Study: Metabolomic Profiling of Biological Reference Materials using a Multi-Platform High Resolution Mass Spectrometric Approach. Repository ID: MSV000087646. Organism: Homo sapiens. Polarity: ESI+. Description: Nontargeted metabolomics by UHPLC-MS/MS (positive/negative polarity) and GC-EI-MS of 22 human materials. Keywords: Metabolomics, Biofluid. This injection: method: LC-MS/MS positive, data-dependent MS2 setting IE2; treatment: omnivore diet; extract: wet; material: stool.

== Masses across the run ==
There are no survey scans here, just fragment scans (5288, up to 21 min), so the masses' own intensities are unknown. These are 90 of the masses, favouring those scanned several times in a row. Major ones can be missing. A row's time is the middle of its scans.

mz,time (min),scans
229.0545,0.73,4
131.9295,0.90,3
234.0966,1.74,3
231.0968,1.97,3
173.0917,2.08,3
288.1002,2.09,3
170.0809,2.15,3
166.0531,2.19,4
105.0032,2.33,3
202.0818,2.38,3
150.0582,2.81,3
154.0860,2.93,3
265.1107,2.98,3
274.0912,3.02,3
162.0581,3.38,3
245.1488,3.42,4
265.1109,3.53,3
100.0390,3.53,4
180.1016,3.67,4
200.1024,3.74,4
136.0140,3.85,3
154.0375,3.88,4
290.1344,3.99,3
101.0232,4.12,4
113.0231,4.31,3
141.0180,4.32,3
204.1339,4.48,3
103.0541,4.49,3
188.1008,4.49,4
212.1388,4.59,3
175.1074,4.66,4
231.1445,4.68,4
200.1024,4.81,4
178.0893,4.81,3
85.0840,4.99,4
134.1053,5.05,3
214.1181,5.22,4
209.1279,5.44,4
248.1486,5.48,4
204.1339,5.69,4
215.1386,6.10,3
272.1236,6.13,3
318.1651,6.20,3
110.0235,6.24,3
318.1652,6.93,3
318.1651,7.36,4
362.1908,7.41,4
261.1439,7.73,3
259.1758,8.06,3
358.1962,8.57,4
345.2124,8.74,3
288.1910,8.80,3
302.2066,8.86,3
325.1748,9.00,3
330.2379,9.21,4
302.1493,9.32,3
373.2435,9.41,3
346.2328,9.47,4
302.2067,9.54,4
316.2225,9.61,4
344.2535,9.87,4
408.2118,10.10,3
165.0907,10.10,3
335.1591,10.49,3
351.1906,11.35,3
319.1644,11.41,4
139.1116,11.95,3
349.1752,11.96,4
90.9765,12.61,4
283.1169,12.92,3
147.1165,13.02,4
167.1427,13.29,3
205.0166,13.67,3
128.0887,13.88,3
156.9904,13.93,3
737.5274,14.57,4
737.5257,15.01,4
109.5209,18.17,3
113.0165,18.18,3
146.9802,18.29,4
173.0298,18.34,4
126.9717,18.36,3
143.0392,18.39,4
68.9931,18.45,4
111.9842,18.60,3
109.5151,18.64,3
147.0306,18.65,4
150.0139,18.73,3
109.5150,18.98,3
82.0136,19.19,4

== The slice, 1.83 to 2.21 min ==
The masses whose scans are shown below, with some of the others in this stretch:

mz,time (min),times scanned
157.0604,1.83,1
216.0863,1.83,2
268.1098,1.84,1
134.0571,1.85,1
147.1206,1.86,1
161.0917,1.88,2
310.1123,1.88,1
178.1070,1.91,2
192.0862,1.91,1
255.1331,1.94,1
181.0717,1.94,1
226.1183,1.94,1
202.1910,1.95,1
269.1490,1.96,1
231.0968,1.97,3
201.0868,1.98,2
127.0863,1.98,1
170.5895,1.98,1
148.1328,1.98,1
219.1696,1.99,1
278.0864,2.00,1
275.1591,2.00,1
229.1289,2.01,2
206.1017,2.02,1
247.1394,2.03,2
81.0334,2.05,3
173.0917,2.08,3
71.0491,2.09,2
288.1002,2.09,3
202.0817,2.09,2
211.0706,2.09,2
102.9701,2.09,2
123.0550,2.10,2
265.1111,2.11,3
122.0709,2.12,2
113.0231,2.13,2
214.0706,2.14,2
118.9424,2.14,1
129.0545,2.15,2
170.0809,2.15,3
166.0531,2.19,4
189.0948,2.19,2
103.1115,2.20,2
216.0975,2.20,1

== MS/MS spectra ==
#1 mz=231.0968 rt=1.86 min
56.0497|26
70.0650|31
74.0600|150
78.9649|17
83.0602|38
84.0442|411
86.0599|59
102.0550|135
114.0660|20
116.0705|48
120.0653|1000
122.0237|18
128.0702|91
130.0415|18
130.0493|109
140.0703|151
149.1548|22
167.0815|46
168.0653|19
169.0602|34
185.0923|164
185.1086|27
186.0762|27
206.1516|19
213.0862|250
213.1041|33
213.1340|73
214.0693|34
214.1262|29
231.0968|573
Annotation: The ion is C9H15N2O5+. Likely class: Carboxylic acids and derivatives.
Peak assignments: 231.0968 C9H15N2O5+ (precursor) | 213.0862 C9H13N2O4+ (H2O lost) | 185.0923 C8H13N2O3+ (CH2O2 lost) | 167.0815 C8H11N2O2+ (CH2O2 + H2O lost) | 140.0703 C7H10NO2+ (C2H5NO3 lost) | 130.0493 C5H8NO3+ (C4H7NO2 lost) | 128.0702 C6H10NO2+ (C3H5NO3 lost) | 120.0653 C4H10NO3+ (C5H5NO2 lost) | 116.0705 C5H10NO2+ (C4H5NO3 lost) | 102.0550 C4H8NO2+ (C5H7NO3 lost) | 86.0599 C4H8NO+ (C5H7NO4 lost) | 84.0442 C4H6NO+ (C5H9NO4 lost) | 74.0600 C3H8NO+ (C6H7NO4 lost)

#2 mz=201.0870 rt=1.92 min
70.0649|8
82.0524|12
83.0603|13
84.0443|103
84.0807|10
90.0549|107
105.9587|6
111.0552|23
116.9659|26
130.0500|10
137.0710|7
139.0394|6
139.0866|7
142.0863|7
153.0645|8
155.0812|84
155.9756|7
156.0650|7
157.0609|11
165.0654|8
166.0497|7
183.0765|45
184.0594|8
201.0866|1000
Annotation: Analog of Pyroglutamylglycine (O=C(O)CNC(=O)C1CCC(=O)N1); mass difference +14.0157, +CH2. 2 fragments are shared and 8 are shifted. Formula C8H12N2O4, [M+H]+. The scaffold is a hypothesis.
Peak assignments: 201.0866 C8H13N2O4+ (precursor) | 184.0594 C8H10NO4+ (NH3 lost) | 183.0765 C8H11N2O3+ (H2O lost) | 156.0650 C7H10NO3+ (CH3NO lost) | 155.0812 C7H11N2O2+ (CH2O2 lost) | 139.0866 C7H11N2O+ (CH2O3 lost) | 137.0710 C7H9N2O+ (CH2O2 + H2O lost) | 130.0500 C5H8NO3+ (C3H5NO lost) | 90.0549 C3H8NO2+ (C5H5NO2 lost) | 84.0443 C4H6NO+ (C4H7NO3 lost) | 70.0649 C4H8N+ (C4H5NO4 lost)

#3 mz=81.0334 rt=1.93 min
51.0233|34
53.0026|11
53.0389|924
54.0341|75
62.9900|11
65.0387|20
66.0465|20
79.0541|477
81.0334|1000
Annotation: The ion is C5H5O+.
Peak assignments: 81.0334 C5H5O+ (precursor) | 53.0389 C4H5+ (CO lost)

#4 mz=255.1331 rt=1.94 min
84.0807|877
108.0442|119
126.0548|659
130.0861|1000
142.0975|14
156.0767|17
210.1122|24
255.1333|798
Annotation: Likely formula C12H18N2O4 ([M+H]+, ion C12H19N2O4+). Likely class: Carboxylic acids and derivatives.
Peak assignments: 255.1333 C12H19N2O4+ (precursor) | 130.0861 C6H12NO2+ (C6H7NO2 lost) | 126.0548 C6H8NO2+ (C6H11NO2 lost) | 108.0442 C6H6NO+ (C6H13NO3 lost) | 84.0807 C5H10N+ (C7H9NO4 lost)
Possible structures (probability): NC(CCCC[n+]1cc(O)cc(CO)c1)C(=O)O as [M]+: 12% | Pyridosine, Cc1cc(=O)c(O)cn1CCCCC(N)C(=O)O as [M+H]+: 10% | Cc1c(O)c(=O)ccn1CCCCC(N)C(=O)O as [M+H]+: 4% | none of these: 74%

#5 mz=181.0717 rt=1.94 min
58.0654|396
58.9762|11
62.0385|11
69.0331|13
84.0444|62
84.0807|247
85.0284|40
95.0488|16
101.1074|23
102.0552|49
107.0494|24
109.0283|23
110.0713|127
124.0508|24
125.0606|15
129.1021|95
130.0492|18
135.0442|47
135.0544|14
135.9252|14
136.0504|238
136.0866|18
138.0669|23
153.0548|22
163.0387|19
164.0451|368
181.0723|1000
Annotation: Likely formula C7H8N4O2 ([M+H]+, ion C7H9N4O2+).
Peak assignments: 181.0723 C7H9N4O2+ (precursor) | 164.0451 C7H6N3O2+ (NH3 lost) | 138.0669 C6H8N3O+ (HNCO lost) | 136.0504 C6H6N3O+ (CH3NO lost) | 124.0508 C5H6N3O+ (C2H3NO lost) | 110.0713 C5H8N3+ (C2HNO2 lost) | 85.0284 C4H5O2+ (C3H4N4 lost) | 84.0444 C4H6NO+ (C3H3N3O lost)

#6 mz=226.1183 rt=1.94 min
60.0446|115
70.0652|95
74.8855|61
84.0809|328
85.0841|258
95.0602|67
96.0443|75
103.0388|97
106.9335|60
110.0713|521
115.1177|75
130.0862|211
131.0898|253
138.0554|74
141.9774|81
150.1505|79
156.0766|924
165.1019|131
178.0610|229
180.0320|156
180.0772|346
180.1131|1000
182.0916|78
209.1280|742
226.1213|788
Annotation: Mass differences fit CH2O2 to 180.1131, C2H6O to 180.0772. Fragments with one fitting formula: 165.1019 C9H13N2O+, 156.0766 C6H10N3O2+, 130.0862 C6H12NO2+, 110.0713 C5H8N3+, 103.0388 C4H7O3+, 96.0443 C5H6NO+, 95.0602 C5H7N2+, 84.0809 C5H10N+, 70.0652 C4H8N+, 60.0446 C2H6NO+. Commonly read as 110.0713 (histidine immonium), 84.0809 (lysine or pipecolate immonium), though other structures fit. Formula: undetermined. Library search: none.

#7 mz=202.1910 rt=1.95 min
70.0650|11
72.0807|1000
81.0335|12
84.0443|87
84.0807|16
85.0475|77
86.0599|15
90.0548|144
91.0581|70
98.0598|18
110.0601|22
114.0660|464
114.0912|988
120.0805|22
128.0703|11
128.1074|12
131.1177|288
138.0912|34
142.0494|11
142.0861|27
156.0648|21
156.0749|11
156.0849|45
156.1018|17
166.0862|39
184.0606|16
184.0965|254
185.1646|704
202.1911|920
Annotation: Likely formula C10H23N3O ([M+H]+, ion C10H24N3O+).
Peak assignments: 202.1911 C10H24N3O+ (precursor) | 185.1646 C10H21N2O+ (NH3 lost) | 131.1177 C6H15N2O+ (C4H9N lost) | 114.0912 C6H12NO+ (C4H12N2 lost) | 84.0443 C4H6NO+ | 72.0807 C4H10N+ (C6H14N2O lost)
Possible structures for C10H23N3O [M+H]+ (probability): N-[4-(4-aminobutylamino)butyl]acetamide, CC(=O)NCCCCNCCCCN: 19% | N-[3-(4-aminobutylamino)propyl]propanamide, CCC(=O)NCCCNCCCCN (in silico): 9% | none of these: 72%

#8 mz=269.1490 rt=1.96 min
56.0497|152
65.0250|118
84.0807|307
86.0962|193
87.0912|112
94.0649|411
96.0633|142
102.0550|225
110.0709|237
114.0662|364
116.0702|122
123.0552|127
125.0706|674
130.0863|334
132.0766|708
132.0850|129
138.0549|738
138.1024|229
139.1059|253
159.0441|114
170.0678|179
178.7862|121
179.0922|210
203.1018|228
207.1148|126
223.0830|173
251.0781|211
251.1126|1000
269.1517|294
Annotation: Fragments with one fitting formula: 138.1024 C7H12N3+, 138.0549 C7H8NO2+, 130.0863 C6H12NO2+, 125.0706 C6H9N2O+, 123.0552 C6H7N2O+, 116.0702 C5H10NO2+, 110.0709 C5H8N3+, 102.0550 C4H8NO2+, 94.0649 C6H8N+, 87.0912 C4H11N2+, 86.0962 C5H12N+, 84.0807 C5H10N+, 56.0497 C3H6N+. Commonly read as 110.0709 (histidine immonium), 86.0962 (leucine or isoleucine immonium), 84.0807 (lysine or pipecolate immonium), though other structures fit. Formula: undetermined. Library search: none.

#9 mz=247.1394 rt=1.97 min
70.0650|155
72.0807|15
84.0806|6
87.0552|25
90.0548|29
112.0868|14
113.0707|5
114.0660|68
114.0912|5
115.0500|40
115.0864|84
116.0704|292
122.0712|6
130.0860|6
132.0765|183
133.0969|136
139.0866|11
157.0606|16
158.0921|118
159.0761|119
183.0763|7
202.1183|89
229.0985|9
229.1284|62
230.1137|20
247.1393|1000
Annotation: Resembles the [M+H]+ spectrum of Targinine (CNC(=N)NCCCC(N)C(=O)O, m/z 189.1346); the precursor differs by +C2H2O2. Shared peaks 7, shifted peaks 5. That gives C9H18N4O4 ([M+H]+). The formula is firmer than the structure.
Peak assignments: 247.1393 C9H19N4O4+ (precursor) | 230.1137 C9H16N3O4+ (NH3 lost) | 229.1284 C9H17N4O3+ (H2O lost) | 202.1183 C8H16N3O3+ (CH3NO lost) | 158.0921 C6H12N3O2+ (C3H7NO2 lost) | 133.0969 C5H13N2O2+ (C4H6N2O2 lost) | 132.0765 C4H10N3O2+ (C5H9NO2 lost) | 130.0860 C6H12NO2+ (C3H7N3O2 lost) | 116.0704 C5H10NO2+ (C4H9N3O2 lost) | 115.0864 C5H11N2O+ (C4H8N2O3 lost) | 115.0500 C4H7N2O2+ (C5H12N2O2 lost) | 112.0868 C5H10N3+ (C4H9NO4 lost) | 72.0807 C4H10N+ (C5H9N3O4 lost) | 70.0650 C4H8N+ (C5H11N3O4 lost)

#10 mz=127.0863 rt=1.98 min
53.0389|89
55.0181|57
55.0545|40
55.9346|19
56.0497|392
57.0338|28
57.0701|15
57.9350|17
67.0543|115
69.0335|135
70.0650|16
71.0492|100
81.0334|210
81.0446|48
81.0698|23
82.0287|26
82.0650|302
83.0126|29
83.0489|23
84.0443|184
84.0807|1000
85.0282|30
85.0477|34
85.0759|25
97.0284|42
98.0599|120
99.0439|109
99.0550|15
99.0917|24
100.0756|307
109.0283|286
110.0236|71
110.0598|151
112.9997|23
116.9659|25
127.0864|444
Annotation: The ion is C6H11N2O+.
Peak assignments: 127.0864 C6H11N2O+ (precursor) | 110.0598 C6H8NO+ (NH3 lost) | 100.0756 C5H10NO+ (HCN lost) | 98.0599 C5H8NO+ (CH3N lost) | 84.0807 C5H10N+ (HNCO lost) | 84.0443 C4H6NO+ (C2H5N lost) | 82.0650 C5H8N+ (CH3NO lost) | 81.0446 C4H5N2+ (C2H6O lost) | 81.0334 C5H5O+ (CH6N2 lost) | 71.0492 C4H7O+ (C2H4N2 lost) | 69.0335 C4H5O+ (C2H6N2 lost) | 67.0543 C5H7+ (CH4N2O lost) | 56.0497 C3H6N+ (C3H5NO lost) | 55.0181 C3H3O+ (C3H8N2 lost) | 53.0389 C4H5+ (C2H6N2O lost)

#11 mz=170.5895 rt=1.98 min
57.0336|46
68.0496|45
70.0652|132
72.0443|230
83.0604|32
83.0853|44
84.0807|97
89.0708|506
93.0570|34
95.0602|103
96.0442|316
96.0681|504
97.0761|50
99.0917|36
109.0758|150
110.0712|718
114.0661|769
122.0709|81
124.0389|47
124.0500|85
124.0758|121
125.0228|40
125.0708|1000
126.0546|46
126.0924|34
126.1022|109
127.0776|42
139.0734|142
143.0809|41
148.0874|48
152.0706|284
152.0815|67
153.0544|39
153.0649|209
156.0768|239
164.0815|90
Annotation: Formula: undetermined. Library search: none.

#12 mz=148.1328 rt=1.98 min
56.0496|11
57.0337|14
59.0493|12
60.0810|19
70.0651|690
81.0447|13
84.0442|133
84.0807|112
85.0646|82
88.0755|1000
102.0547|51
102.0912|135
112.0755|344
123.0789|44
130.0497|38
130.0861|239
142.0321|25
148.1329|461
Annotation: The ion is C7H18NO2+.
Peak assignments: 148.1329 C7H18NO2+ (precursor) | 102.0912 C5H12NO+ (C2H6O lost) | 88.0755 C4H10NO+ (C3H8O lost) | 85.0646 C5H9O+ | 84.0807 C5H10N+ | 70.0651 C4H8N+

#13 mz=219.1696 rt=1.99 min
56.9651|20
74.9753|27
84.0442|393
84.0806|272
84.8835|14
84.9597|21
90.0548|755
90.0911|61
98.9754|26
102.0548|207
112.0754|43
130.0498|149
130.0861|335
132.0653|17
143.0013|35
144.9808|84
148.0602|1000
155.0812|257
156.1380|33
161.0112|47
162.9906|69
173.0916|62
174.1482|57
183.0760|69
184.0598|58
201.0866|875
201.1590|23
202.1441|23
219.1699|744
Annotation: The ion is C10H23N2O3+. This scan alone may not settle the call.

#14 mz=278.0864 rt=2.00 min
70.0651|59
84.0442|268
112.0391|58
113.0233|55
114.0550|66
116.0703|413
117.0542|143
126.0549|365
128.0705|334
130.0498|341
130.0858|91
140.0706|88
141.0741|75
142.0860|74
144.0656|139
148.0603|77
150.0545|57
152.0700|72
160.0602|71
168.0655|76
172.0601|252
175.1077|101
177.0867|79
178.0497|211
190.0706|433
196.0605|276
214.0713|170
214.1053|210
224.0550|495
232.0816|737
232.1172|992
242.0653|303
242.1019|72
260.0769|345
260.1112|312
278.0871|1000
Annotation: The ion is C10H16NO8+. Likely class: Carboxylic acids and derivatives.
Peak assignments: 278.0871 C10H16NO8+ (precursor) | 260.0769 C10H14NO7+ (H2O lost) | 242.0653 C10H12NO6+ (2 H2O lost) | 232.0816 C9H14NO6+ (CH2O2 lost) | 224.0550 C10H10NO5+ (3 H2O lost) | 214.0713 C9H12NO5+ (CH2O2 + H2O lost) | 196.0605 C9H10NO4+ | 190.0706 C7H12NO5+ (C3H4O3 lost) | 178.0497 C9H8NO3+ | 172.0601 C7H10NO4+ (C3H6O4 lost) | 168.0655 C8H10NO3+ (C2H6O5 lost) | 160.0602 C6H10NO4+ (C4H6O4 lost) | 152.0700 C8H10NO2+ (C2H6O6 lost) | 150.0545 C8H8NO2+ | 148.0603 C5H10NO4+ (C5H6O4 lost) | 144.0656 C6H10NO3+ (C4H6O5 lost) | 142.0860 C7H12NO2+ (C3H4O6 lost) | 140.0706 C7H10NO2+ (C3H6O6 lost) | 130.0858 C6H12NO2+ (C4H4O6 lost) | 130.0498 C5H8NO3+ (C5H8O5 lost) | 128.0705 C6H10NO2+ (C4H6O6 lost) | 126.0549 C6H8NO2+ (C4H8O6 lost) | 117.0542 C5H9O3+ (C5H7NO5 lost) | 116.0703 C5H10NO2+ (C5H6O6 lost) | 114.0550 C5H8NO2+ (C5H8O6 lost) | 113.0233 C5H5O3+ (C5H11NO5 lost) | 112.0391 C5H6NO2+ (C5H10O6 lost) | 84.0442 C4H6NO+ (C6H10O7 lost) | 70.0651 C4H8N+

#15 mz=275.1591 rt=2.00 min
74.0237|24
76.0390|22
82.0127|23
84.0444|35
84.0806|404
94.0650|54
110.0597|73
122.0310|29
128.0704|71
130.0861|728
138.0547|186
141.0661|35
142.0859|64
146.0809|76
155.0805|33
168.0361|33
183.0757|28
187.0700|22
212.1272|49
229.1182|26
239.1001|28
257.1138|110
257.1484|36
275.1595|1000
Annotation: Formula candidates: C12H23N2O5+ 0.82. The first would be C12H22N2O5 as [M+H]+. If C12H23N2O5+: assigned product ions: 257.1484 C12H21N2O4+, 212.1272 C11H18NO3+, 155.0805 C7H11N2O2+, 146.0809 C6H12NO3+, 142.0859 C7H12NO2+, 141.0661 C6H9N2O2+, 138.0547 C7H8NO2+, 130.0861 C6H12NO2+, 128.0704 C6H10NO2+, 110.0597 C6H8NO+, 94.0650 C6H8N+, 84.0806 C5H10N+, 84.0444 C4H6NO+. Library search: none.

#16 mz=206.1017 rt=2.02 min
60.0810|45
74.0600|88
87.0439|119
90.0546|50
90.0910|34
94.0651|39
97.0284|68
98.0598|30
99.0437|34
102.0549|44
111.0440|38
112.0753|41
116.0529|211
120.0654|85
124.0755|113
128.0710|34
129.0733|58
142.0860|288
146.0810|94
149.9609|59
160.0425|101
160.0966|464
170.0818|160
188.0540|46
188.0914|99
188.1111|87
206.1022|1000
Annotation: Likely formula C8H15NO5 ([M+H]+, ion C8H16NO5+). Likely class: Carboxylic acids and derivatives.
Peak assignments: 206.1022 C8H16NO5+ (precursor) | 188.0914 C8H14NO4+ (H2O lost) | 170.0818 C8H12NO3+ (2 H2O lost) | 160.0966 C7H14NO3+ (CH2O2 lost) | 146.0810 C6H12NO3+ (C2H4O2 lost) | 142.0860 C7H12NO2+ (CH2O2 + H2O lost) | 128.0710 C6H10NO2+ (C2H6O3 lost) | 124.0755 C7H10NO+ | 120.0654 C4H10NO3+ (C4H6O2 lost) | 112.0753 C6H10NO+ (C2H6O4 lost) | 111.0440 C6H7O2+ | 102.0549 C4H8NO2+ (C4H8O3 lost) | 99.0437 C5H7O2+ (C3H9NO3 lost) | 98.0598 C5H8NO+ (C3H8O4 lost) | 97.0284 C5H5O2+ | 94.0651 C6H8N+ | 90.0910 C4H12NO+ (C4H4O4 lost) | 90.0546 C3H8NO2+ (C5H8O3 lost) | 87.0439 C4H7O2+ (C4H9NO3 lost) | 74.0600 C3H8NO+ (C5H8O4 lost) | 60.0810 C3H10N+ (C5H6O5 lost)
Possible structures for C8H15NO5 [M+H]+ (probability): O=C(O)CCCNC(CCO)C(=O)O (in silico): 5% | CC(O)C(NCCCC(=O)O)C(=O)O (in silico): 5% | none of these: 90%

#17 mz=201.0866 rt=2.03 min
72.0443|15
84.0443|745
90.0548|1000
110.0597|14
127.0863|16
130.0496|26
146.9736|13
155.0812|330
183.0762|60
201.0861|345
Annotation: Level 3: related to the [M+H]+ ion of Pyroglutamylglycine, O=C(O)CNC(=O)C1CCC(=O)N1, with +CH2 (+14.0157 Da). 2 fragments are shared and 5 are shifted. So [M+H]+ of C8H12N2O4. The scaffold is a hypothesis.
Peak assignments: 201.0861 C8H13N2O4+ (precursor) | 183.0762 C8H11N2O3+ (H2O lost) | 155.0812 C7H11N2O2+ (CH2O2 lost) | 130.0496 C5H8NO3+ (C3H5NO lost) | 127.0863 C6H11N2O+ (C2H2O3 lost) | 110.0597 C6H8NO+ (C2H5NO3 lost) | 90.0548 C3H8NO2+ (C5H5NO2 lost) | 84.0443 C4H6NO+ (C4H7NO3 lost)

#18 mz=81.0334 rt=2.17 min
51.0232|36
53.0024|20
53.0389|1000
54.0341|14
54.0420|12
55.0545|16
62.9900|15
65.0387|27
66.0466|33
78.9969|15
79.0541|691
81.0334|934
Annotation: The ion is C5H5O+.
Peak assignments: 81.0334 C5H5O+ (precursor) | 53.0389 C4H5+ (CO lost)

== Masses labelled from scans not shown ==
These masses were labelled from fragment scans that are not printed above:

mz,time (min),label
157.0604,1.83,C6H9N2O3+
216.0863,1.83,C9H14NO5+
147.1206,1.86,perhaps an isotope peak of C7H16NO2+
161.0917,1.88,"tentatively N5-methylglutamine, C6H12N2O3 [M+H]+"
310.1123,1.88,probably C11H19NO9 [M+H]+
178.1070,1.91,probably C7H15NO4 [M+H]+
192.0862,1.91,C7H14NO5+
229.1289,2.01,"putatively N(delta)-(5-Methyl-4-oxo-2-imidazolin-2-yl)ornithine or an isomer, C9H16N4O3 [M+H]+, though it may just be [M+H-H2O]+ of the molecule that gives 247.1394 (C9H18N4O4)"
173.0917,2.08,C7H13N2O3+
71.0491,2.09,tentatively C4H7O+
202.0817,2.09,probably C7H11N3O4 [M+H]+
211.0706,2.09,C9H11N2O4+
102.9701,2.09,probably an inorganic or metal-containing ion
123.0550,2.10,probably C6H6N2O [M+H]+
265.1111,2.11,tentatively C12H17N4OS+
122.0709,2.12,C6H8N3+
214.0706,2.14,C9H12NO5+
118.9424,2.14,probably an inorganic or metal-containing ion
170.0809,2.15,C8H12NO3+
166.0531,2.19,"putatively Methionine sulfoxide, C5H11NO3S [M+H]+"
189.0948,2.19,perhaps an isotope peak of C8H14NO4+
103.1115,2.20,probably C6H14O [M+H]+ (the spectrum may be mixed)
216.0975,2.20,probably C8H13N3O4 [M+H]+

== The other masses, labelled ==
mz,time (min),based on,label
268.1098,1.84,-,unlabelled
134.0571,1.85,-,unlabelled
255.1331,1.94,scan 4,probably C12H18N2O4 [M+H]+
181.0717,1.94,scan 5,probably C7H8N4O2 [M+H]+
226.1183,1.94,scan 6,unlabelled
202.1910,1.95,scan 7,probably C10H23N3O [M+H]+
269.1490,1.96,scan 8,unlabelled
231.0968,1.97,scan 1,C9H15N2O5+
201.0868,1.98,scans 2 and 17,probably C8H12N2O4 [M+H]+
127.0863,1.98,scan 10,C6H11N2O+
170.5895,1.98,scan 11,unlabelled
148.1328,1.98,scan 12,C7H18NO2+
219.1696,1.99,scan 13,probably C10H23N2O3+
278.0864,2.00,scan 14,C10H16NO8+
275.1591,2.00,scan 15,unlabelled
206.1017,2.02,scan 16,probably C8H15NO5 [M+H]+
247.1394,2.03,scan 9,probably C9H18N4O4 [M+H]+
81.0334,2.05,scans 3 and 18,C5H5O+
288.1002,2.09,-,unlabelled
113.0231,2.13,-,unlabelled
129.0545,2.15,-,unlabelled